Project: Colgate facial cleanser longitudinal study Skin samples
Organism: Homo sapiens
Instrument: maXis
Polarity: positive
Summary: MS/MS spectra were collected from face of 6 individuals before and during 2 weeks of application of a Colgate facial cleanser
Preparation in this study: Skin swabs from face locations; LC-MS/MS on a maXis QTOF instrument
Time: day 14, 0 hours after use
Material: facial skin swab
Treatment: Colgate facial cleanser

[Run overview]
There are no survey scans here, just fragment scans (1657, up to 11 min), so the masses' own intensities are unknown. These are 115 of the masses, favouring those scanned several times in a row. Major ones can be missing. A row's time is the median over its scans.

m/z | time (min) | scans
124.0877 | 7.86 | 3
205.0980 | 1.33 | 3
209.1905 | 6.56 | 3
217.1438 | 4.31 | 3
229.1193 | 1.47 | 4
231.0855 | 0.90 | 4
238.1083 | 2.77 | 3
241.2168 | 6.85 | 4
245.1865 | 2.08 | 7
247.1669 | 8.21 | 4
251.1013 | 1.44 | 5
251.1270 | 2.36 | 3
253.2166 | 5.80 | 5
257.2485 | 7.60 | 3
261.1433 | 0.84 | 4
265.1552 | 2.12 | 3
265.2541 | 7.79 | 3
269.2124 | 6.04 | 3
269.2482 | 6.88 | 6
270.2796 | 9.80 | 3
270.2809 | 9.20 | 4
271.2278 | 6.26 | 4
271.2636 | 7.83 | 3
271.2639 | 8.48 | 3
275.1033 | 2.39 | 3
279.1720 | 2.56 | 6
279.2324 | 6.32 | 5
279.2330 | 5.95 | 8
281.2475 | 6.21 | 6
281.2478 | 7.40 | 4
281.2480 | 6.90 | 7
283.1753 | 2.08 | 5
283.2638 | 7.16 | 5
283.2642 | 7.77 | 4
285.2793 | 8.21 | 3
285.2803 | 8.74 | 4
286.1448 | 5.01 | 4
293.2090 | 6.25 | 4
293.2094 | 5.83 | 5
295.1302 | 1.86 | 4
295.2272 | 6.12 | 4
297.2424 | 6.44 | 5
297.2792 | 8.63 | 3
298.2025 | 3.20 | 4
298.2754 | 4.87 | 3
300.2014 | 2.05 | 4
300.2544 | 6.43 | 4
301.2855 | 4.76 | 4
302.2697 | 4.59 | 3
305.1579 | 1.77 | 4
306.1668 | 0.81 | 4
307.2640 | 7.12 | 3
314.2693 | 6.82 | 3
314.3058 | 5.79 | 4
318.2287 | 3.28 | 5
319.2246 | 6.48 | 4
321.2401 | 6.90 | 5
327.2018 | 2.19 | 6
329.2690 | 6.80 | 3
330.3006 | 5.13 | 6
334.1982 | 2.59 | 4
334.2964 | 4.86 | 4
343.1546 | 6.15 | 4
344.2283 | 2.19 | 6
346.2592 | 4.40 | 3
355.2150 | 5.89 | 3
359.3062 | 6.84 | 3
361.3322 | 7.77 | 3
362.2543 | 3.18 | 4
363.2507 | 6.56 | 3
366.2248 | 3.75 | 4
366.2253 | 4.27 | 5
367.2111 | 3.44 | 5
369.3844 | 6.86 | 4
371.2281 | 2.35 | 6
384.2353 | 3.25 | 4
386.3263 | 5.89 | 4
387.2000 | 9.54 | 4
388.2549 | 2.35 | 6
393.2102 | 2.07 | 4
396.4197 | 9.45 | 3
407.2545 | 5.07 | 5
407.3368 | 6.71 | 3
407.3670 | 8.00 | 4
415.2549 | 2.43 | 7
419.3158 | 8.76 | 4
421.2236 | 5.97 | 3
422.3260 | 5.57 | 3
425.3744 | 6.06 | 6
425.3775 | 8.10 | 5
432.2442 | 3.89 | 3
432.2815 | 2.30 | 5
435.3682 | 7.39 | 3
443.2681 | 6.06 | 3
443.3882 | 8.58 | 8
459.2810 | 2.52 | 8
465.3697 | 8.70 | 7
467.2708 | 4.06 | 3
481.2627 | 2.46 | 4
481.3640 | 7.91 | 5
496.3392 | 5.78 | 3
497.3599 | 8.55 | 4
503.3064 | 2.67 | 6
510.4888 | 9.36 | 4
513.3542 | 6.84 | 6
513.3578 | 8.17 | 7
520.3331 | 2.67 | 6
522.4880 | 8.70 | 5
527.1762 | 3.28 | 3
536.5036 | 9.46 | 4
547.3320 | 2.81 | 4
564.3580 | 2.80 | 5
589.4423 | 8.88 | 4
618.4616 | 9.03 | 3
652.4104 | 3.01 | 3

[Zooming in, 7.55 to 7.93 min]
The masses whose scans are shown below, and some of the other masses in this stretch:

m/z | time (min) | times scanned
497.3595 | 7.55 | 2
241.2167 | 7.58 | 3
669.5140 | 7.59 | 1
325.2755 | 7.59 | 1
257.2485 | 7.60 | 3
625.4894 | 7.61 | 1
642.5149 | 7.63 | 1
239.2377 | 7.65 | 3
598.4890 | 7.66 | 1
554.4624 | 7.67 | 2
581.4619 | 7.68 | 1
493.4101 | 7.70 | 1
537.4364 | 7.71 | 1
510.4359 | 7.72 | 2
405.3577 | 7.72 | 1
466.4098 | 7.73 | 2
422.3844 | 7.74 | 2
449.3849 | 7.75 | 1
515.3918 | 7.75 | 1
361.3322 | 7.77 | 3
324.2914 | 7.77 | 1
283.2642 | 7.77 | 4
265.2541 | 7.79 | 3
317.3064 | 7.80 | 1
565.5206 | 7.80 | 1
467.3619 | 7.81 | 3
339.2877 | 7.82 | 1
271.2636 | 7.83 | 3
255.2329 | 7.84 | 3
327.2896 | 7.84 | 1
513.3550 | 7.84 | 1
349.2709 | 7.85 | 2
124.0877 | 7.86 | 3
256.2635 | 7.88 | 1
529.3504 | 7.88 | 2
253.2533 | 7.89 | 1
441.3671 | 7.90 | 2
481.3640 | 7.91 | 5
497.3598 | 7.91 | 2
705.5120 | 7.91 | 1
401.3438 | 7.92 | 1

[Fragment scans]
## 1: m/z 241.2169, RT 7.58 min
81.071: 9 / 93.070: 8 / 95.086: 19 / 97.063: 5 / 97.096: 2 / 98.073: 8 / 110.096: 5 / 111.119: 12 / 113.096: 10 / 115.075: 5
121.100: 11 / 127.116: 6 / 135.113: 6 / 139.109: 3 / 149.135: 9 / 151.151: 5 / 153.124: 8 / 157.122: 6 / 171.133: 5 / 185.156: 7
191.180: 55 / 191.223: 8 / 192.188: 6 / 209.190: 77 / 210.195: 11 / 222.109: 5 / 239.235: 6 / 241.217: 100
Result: Tentatively the lipid FA 14:1 methyl ester (C15H28O2, [M+H]+). Confidence 0.50.
Peak assignments:
- 81.071 C6H9+
- 93.070 C7H9+
- 95.086 C7H11+
- 97.063 C6H9O+
- 113.096 C7H13O+
- 115.075 C6H11O2+
- 157.122 C9H17O2+ (C6H12 lost)
- 191.180 C14H23+
- 209.190 C14H25O+ (CH4O lost)
- 241.217 C15H29O2+ (precursor)

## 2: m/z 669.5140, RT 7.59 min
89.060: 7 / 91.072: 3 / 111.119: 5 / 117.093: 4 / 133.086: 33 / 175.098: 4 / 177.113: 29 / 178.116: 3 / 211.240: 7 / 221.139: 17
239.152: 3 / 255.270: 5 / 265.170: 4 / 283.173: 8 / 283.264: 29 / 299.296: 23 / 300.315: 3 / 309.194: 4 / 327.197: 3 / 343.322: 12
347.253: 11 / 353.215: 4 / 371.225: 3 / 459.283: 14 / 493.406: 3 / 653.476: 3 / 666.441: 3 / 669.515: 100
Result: [M+H]+ of C35H72O11; a weak lead is CCCCCCCCCCCCCCCOCCOCCOCCOCCOCCOCCOCCOCCOCCOCCO or something close to it. Confidence 0.50.
Ranked candidates for C35H72O11 [M+H]+:
- CCCCCCCCCCCCCCCOCCOCCOCCOCCOCCOCCOCCOCCOCCOCCO: 37%
- other: 63%
Peak assignments:
- 89.060 C4H9O2+
- 133.086 C6H13O3+
- 177.113 C8H17O4+
- 211.240 C15H31+
- 221.139 C10H21O5+
- 283.173 C12H27O7+
- 283.264 C18H35O2+
- 299.296 C19H39O2+
- 327.197 C21H27O3+
- 343.322 C21H43O3+
- 353.215 C16H33O8+
- 371.225 C16H35O9+
- 493.406 C27H57O7+

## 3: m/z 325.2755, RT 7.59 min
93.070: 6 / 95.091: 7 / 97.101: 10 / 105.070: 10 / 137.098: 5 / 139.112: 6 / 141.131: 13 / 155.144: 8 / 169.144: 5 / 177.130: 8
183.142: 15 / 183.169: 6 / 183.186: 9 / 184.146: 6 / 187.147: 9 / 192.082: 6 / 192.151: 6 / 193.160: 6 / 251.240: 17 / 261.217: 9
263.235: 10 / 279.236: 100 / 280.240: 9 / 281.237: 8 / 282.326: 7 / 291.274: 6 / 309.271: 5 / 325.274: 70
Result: Tentative composition C20H37O3+. A better scan would help confirm this. Much of the strong signal is not assigned to this ion.

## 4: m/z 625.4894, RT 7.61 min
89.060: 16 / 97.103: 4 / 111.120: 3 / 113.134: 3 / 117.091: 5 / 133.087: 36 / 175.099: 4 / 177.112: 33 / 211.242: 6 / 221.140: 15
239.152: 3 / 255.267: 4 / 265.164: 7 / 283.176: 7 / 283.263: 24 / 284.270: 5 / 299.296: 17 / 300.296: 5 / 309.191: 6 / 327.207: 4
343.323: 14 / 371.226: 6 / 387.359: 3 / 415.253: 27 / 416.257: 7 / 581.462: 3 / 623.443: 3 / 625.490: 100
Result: [M+H]+ of C33H68O10; a weak lead is CCCCCCCCCCCCCCCOCCOCCOCCOCCOCCOCCOCCOCCOCCO or something close to it. Confidence 0.50. Class: Organooxygen compounds.
Ranked candidates for C33H68O10 [M+H]+:
- CCCCCCCCCCCCCCCOCCOCCOCCOCCOCCOCCOCCOCCOCCO: 34%
- other: 66%
Peak assignments:
- 89.060 C4H9O2+
- 117.091 C6H13O2+
- 133.087 C6H13O3+
- 177.112 C8H17O4+
- 211.242 C15H31+
- 255.267 C17H35O+
- 265.164 C12H25O6+
- 283.176 C12H27O7+
- 283.263 C18H35O2+
- 299.296 C19H39O2+
- 309.191 C14H29O7+
- 371.226 C16H35O9+
- 415.253 C18H39O10+
- 581.462 C31H65O9+ (C2H4O lost)
- 625.490 C33H69O10+ (precursor)

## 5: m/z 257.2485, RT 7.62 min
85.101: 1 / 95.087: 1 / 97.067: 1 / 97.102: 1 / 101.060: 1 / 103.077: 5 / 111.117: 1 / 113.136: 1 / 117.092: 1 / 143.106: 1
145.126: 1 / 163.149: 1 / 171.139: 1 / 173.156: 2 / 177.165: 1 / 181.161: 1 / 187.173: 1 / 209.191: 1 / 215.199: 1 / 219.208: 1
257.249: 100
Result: The ion is C16H33O2+. May be an in-source fragment.

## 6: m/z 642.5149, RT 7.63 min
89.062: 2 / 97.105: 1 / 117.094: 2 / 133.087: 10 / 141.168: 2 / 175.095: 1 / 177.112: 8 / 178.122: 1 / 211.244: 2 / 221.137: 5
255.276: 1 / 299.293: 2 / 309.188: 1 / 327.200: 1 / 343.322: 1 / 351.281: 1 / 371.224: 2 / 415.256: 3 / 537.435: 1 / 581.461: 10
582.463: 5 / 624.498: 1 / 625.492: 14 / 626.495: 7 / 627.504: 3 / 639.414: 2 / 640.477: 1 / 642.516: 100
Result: Appears at about the same time as scan 4, and together they fit one molecule, C33H68O10, as [M+H]+ there and [M+NH4]+ here. [M+NH4]+ of C33H68O10; a weak lead is CCCCCCCCCCCCCCCOCCOCCOCCOCCOCCOCCOCCOCCOCCO or something close to it. Confidence 0.51. Class: Organooxygen compounds.
Ranked candidates for C33H68O10 [M+NH4]+:
- CCCCCCCCCCCCCCCOCCOCCOCCOCCOCCOCCOCCOCCOCCO: 37%
- other: 63%
Peak assignments:
- 133.087 C6H13O3+
- 175.095 C8H15O4+
- 177.112 C8H17O4+
- 178.122 C11H16NO+
- 221.137 C10H21O5+
- 299.293 C19H39O2+
- 309.188 C14H29O7+
- 327.200 C14H31O8+
- 343.322 C21H43O3+
- 415.256 C18H39O10+
- 537.435 C29H61O8+
- 581.461 C31H65O9+ (C2H7NO lost)
- 624.498 C33H70NO9+ (H2O lost)
- 625.492 C33H69O10+ (NH3 lost)
- 642.516 C33H72NO10+ (precursor)

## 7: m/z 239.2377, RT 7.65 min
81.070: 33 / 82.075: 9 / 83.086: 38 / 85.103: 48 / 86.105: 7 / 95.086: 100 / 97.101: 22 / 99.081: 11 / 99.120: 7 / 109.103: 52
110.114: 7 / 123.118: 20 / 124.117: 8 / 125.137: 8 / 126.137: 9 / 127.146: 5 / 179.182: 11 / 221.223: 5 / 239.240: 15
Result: Ion C16H31O+, likely [M+H-H2O]+ of C16H32O2; structure open. Confidence 0.85. Class: Fatty Acyls. A better scan would help confirm this.
Ranked candidates for C16H32O2 [M+H-H2O]+:
- Palmitic acid, CCCCCCCCCCCCCCCC(=O)O: 42%
- 2,3-dimethyltetradecanoic acid, CCCCCCCCCCCC(C)C(C)C(=O)O: 3%
- other: 55%
Peak assignments:
- 81.070 C6H9+
- 83.086 C6H11+
- 95.086 C7H11+
- 97.101 C7H13+
- 99.081 C6H11O+
- 123.118 C9H15+

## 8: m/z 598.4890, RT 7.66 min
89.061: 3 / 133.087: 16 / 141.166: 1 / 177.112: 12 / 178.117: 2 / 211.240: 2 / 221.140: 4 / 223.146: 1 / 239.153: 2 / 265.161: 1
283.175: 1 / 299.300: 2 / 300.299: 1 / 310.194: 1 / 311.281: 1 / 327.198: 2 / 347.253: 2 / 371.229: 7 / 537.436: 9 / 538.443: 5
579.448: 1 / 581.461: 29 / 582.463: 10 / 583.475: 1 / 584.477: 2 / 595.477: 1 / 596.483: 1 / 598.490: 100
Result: Ion C31H68NO9+, likely [M+NH4]+ of C31H64O9; structure open. Confidence 0.78. Class: Organooxygen compounds.
Ranked candidates for C31H64O9 [M+NH4]+:
- CCCCCCCCCCCCCCCOCCOCCOCCOCCOCCOCCOCCOCCO: 51%
- other: 49%
Peak assignments:
- 283.175 C12H27O7+
- 371.229 C16H35O9+
- 537.436 C29H61O8+ (C2H7NO lost)
- 581.461 C31H65O9+ (NH3 lost)
- 598.490 C31H68NO9+ (precursor)

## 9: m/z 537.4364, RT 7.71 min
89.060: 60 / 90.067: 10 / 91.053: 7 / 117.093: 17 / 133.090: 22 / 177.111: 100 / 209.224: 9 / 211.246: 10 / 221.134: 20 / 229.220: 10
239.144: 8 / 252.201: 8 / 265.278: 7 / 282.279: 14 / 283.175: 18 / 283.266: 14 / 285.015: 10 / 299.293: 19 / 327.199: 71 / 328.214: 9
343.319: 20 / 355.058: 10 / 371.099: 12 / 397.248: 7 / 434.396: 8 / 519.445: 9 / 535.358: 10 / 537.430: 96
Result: Tentative composition C29H61O8+. Confidence 0.60.
Ranked candidates for C29H60O8 [M+H]+:
- CCCCCCCCCCCCCCCOCCOCCOCCOCCOCCOCCOCCO: 18%
- CCCCCCCCC(CCCCCC)OCCOCCOCCOCCOCCOCCOCCO: 6%
- CC(C)(C)OCCCCCCCCCCCCCOCCOCCOCCOCCOCCOCCO: 5%
- other: 71%
Peak assignments:
- 91.053 C7H7+
- 283.175 C12H27O7+
- 299.293 C19H39O2+
- 327.199 C14H31O8+
- 343.319 C21H43O3+
- 537.430 C29H61O8+ (precursor)

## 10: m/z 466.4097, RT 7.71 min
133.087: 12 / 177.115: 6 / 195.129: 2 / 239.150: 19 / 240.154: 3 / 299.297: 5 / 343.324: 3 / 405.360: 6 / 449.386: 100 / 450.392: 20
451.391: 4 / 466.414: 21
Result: [M+NH4]+ of C25H52O6; a weak lead is CCCCCCCCCCCCCCCOCCOCCOCCOCCOCCO or something close to it. Confidence 0.58. Class: Organooxygen compounds.
Peak assignments:
- 239.150 C10H23O6+
- 405.360 C23H49O5+ (C2H7NO lost)
- 449.386 C25H53O6+ (NH3 lost)
- 466.414 C25H56NO6+ (precursor)

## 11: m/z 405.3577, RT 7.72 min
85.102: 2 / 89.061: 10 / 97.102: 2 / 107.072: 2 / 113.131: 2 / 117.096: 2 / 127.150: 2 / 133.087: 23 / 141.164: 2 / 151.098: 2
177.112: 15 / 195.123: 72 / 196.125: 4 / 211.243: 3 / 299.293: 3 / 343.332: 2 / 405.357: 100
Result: [M+H]+ of C23H48O5; a weak lead is 2-[2-[2-(2-pentadecoxyethoxy)ethoxy]ethoxy]ethanol, CCCCCCCCCCCCCCCOCCOCCOCCOCCO or something close to it. Confidence 0.66.
Peak assignments:
- 195.123 C8H19O5+
- 299.293 C19H39O2+
- 405.357 C23H49O5+ (precursor)

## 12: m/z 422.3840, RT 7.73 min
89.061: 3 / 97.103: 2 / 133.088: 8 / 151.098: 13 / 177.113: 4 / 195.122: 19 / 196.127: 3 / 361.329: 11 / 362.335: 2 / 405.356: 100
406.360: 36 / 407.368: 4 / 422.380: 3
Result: Comes out with scan 11, and the two masses fit one molecule, C23H48O5, as [M+H]+ there and [M+NH4]+ here. [M+NH4]+ of C23H48O5; a weak lead is 2-[2-[2-(2-pentadecoxyethoxy)ethoxy]ethoxy]ethanol, CCCCCCCCCCCCCCCOCCOCCOCCOCCO or something close to it. Confidence 0.64.
Peak assignments:
- 195.122 C8H19O5+
- 361.329 C21H45O4+ (C2H7NO lost)
- 405.356 C23H49O5+ (NH3 lost)
- 422.380 C23H52NO5+ (precursor)

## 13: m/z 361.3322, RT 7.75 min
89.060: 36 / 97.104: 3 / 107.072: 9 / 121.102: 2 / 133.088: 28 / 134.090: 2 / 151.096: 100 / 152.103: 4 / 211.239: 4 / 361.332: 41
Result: [M+H]+ of C21H44O4; a weak lead is 2-[2-(2-pentadecoxyethoxy)ethoxy]ethanol, CCCCCCCCCCCCCCCOCCOCCOCCO or something close to it. A better scan would help confirm this. Confidence 0.62.
Peak assignments:
- 151.096 C6H15O4+
- 361.332 C21H45O4+ (precursor)

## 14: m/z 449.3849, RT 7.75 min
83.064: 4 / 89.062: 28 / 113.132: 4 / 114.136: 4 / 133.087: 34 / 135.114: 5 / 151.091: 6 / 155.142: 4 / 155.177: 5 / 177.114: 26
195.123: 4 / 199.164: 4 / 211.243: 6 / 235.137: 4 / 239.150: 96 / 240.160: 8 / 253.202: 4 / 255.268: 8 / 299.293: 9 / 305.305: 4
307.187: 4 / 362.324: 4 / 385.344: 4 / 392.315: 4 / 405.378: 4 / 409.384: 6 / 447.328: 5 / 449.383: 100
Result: Appears at about the same time as scan 10, and the two masses fit one molecule, C25H52O6, as [M+NH4]+ there and [M+H]+ here. So this ion is probably C25H53O6+.
Ranked candidates for C25H52O6 [M+H]+:
- CCCCCCCCCCCCCCCOCCOCCOCCOCCOCCO: 31%
- CCCCCCCCOCCOCCOCCOCCOCCOCCCCCCC: 9%
- CCCCCCCCCCOCCOCCOCCOCCOCCOCCCCC: 6%
- CCCCCCCCCCOCCOCCOCCOCCOCCOCC(C)CC: 4%
- other: 50%
Peak assignments:
- 113.132 C8H17+
- 195.123 C8H19O5+
- 211.243 C15H31+
- 239.150 C10H23O6+
- 255.268 C17H35O+
- 299.293 C19H39O2+
- 449.383 C25H53O6+ (precursor)

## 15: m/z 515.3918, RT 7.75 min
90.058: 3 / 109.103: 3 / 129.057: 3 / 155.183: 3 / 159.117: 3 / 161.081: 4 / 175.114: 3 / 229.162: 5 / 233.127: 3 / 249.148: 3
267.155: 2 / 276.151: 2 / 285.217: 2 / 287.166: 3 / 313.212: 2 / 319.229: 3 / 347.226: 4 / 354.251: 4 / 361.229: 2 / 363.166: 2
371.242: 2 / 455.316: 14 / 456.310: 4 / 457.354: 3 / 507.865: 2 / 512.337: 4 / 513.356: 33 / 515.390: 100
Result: Tentative composition C27H56NaO7+. Another ion of the same compound would help confirm this.

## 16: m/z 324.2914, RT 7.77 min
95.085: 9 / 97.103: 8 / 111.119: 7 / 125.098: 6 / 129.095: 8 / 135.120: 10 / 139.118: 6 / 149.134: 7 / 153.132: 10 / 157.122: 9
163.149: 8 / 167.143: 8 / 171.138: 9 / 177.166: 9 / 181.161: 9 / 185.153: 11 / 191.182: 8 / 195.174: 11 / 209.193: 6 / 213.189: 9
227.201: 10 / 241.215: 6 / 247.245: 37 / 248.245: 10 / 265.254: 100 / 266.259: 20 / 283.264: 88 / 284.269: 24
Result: Tentative composition C20H38NO2+. Confidence 0.64.
Peak assignments:
- 95.085 C7H11+
- 157.122 C9H17O2+
- 167.143 C11H19O+
- 171.138 C10H19O2+
- 185.153 C11H21O2+
- 195.174 C13H23O+
- 227.201 C14H27O2+ (C6H11N lost)
- 241.215 C15H29O2+ (C5H9N lost)
- 265.254 C18H33O+ (C2H5NO lost)
- 283.264 C18H35O2+ (C2H3N lost)

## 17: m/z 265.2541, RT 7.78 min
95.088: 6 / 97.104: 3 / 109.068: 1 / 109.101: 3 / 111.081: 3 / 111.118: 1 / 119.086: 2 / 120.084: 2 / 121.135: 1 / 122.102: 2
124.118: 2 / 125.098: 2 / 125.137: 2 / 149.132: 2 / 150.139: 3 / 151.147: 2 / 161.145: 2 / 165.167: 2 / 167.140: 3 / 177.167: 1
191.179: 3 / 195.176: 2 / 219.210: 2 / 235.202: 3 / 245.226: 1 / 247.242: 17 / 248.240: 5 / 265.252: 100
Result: Tentative composition C18H33O+. Confidence 0.73.
Peak assignments:
- 109.101 C8H13+
- 111.081 C7H11O+
- 119.086 C9H11+
- 149.132 C11H17+
- 151.147 C11H19+
- 191.179 C14H23+ (C4H10O lost)
- 195.176 C13H23O+ (C5H10 lost)
- 219.210 C16H27+ (C2H6O lost)
- 247.242 C18H31+ (H2O lost)
- 265.252 C18H33O+ (precursor)

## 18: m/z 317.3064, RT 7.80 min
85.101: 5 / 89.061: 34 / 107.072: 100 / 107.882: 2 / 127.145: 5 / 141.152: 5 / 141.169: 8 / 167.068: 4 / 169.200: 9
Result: Tentative composition C19H41O3+. A better scan would help confirm this.

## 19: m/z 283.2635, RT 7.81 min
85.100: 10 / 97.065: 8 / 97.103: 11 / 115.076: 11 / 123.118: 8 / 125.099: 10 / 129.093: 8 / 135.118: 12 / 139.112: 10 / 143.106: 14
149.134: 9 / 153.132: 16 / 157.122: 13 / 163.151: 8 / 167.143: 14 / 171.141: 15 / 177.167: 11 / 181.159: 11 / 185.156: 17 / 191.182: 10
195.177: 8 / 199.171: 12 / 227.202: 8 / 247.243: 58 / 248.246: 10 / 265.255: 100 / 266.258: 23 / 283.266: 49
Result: The ion is C18H35O2+. A better scan would help confirm this.

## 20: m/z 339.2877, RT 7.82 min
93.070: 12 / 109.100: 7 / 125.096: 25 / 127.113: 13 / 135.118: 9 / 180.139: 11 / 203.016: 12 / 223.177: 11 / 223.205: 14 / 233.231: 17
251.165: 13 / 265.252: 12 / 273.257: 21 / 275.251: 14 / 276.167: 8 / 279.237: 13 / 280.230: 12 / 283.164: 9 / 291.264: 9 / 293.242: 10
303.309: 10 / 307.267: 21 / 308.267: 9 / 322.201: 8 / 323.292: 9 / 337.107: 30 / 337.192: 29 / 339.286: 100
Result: Small ions: 127.113 C8H15O+, 93.070 C7H9+.

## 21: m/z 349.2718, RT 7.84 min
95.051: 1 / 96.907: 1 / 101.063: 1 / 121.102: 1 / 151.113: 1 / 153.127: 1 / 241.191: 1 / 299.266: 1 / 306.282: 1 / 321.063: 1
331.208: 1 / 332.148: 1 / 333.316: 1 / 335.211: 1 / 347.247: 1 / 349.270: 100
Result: Tentative composition C22H37O3+. A better scan would help confirm this.

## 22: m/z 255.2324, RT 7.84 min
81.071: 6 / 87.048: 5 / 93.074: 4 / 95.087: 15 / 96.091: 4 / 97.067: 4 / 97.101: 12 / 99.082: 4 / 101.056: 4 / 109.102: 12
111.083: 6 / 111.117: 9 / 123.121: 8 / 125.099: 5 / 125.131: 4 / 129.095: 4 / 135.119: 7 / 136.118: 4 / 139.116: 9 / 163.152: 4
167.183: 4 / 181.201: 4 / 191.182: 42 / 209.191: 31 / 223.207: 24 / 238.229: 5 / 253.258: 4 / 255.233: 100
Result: The ion is C16H31O2+. A better scan would help confirm this.

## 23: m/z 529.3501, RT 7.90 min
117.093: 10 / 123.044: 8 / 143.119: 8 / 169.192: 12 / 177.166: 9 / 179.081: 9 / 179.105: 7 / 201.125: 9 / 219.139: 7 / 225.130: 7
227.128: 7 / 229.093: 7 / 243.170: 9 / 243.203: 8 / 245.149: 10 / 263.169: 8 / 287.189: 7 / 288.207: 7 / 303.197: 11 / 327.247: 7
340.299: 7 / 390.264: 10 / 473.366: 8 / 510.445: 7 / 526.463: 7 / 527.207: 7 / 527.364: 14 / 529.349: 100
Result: Tentative composition C30H50NaO6+. A better scan would help confirm this.

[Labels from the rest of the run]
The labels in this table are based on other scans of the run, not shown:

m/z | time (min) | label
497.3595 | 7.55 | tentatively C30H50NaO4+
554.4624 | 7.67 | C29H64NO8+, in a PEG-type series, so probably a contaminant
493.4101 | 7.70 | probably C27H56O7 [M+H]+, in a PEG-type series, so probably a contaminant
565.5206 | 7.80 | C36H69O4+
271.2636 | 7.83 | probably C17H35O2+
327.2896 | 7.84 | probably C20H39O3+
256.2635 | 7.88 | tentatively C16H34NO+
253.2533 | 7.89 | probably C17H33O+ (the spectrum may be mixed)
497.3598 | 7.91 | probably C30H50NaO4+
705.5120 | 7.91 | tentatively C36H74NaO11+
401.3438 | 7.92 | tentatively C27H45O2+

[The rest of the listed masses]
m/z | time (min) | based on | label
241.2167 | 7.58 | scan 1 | tentatively FA 14:1 methyl ester, C15H28O2 [M+H]+
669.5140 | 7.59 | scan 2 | tentatively CCCCCCCCCCCCCCCOCCOCCOCCOCCOCCOCCOCCOCCOCCOCCO or an isomer, C35H72O11 [M+H]+, usually a lab contaminant
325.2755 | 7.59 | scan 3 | tentatively C20H37O3+ (the spectrum may be mixed)
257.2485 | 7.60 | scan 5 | probably C16H33O2+
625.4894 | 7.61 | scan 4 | tentatively CCCCCCCCCCCCCCCOCCOCCOCCOCCOCCOCCOCCOCCOCCO or an isomer, C33H68O10 [M+H]+, usually a lab contaminant
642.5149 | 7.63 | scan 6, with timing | probably [M+NH4]+ of the molecule that gives 625.4894 (tentatively CCCCCCCCCCCCCCCOCCOCCOCCOCCOCCOCCOCCOCCOCCO or an isomer), usually a lab contaminant
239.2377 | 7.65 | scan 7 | probably C16H32O2 [M+H-H2O]+
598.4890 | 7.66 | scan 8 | probably C31H64O9 [M+NH4]+, in a PEG-type series, so probably a contaminant
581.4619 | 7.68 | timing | probably [M+H]+ of the molecule that gives 598.4890 (C31H64O9), in a PEG-type series, so probably a contaminant
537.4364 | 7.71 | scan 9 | tentatively C29H61O8+, in a PEG-type series, so probably a contaminant
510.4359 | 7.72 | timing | probably [M+NH4]+ of the molecule that gives 493.4101 (C27H56O7), in a PEG-type series, so probably a contaminant
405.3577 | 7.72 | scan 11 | tentatively 2-[2-[2-(2-pentadecoxyethoxy)ethoxy]ethoxy]ethanol or an isomer, C23H48O5 [M+H]+, usually a lab contaminant
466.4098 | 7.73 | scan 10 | tentatively CCCCCCCCCCCCCCCOCCOCCOCCOCCOCCO or an isomer, C25H52O6 [M+NH4]+, usually a lab contaminant
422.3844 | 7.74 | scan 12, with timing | probably [M+NH4]+ of the molecule that gives 405.3577 (C23H48O5), usually a lab contaminant
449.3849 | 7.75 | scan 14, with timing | probably [M+H]+ of the molecule that gives 466.4098 (tentatively CCCCCCCCCCCCCCCOCCOCCOCCOCCOCCO or an isomer), usually a lab contaminant
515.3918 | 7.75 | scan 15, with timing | probably [M+Na]+ of the molecule that gives 493.4101 (C27H56O7), in a PEG-type series, so probably a contaminant
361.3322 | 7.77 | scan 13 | tentatively 2-[2-(2-pentadecoxyethoxy)ethoxy]ethanol or an isomer, C21H44O4 [M+H]+, usually a lab contaminant
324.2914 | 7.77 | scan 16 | tentatively C20H38NO2+
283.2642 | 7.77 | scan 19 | probably C18H35O2+
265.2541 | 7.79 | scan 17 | tentatively C18H33O+
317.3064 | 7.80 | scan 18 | tentatively C19H41O3+, in a PEG-type series, so probably a contaminant
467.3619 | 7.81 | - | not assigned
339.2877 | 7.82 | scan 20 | not assigned
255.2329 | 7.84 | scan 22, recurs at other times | probably C16H31O2+ (perhaps background, or a peak's tail)
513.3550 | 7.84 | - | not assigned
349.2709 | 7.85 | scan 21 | tentatively C22H37O3+
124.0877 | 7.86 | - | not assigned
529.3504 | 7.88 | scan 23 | tentatively C30H50NaO6+
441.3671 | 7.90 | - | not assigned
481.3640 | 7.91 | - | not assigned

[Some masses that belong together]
- At 7.61 min, 2 masses probably come from one molecule, tentatively CCCCCCCCCCCCCCCOCCOCCOCCOCCOCCOCCOCCOCCOCCO or an isomer (C33H68O10), usually a lab contaminant: 625.4894 [M+H]+ and 642.5149 [M+NH4]+.
- At 7.66 min, 2 masses probably come from one molecule, C31H64O9, in a PEG-type series, so probably a contaminant: 598.4890 [M+NH4]+ and 581.4619 [M+H]+.
- At 7.70 min, 3 masses probably come from one molecule, C27H56O7, in a PEG-type series, so probably a contaminant: 493.4101 [M+H]+, 515.3918 [M+Na]+ and 510.4359 [M+NH4]+.
- At 7.72 min, 2 masses probably come from one molecule, tentatively 2-[2-[2-(2-pentadecoxyethoxy)ethoxy]ethoxy]ethanol or an isomer (C23H48O5), usually a lab contaminant: 405.3577 [M+H]+ and 422.3844 [M+NH4]+.
- At 7.73 min, 2 masses probably come from one molecule, tentatively CCCCCCCCCCCCCCCOCCOCCOCCOCCOCCO or an isomer (C25H52O6), usually a lab contaminant: 466.4098 [M+NH4]+ and 449.3849 [M+H]+.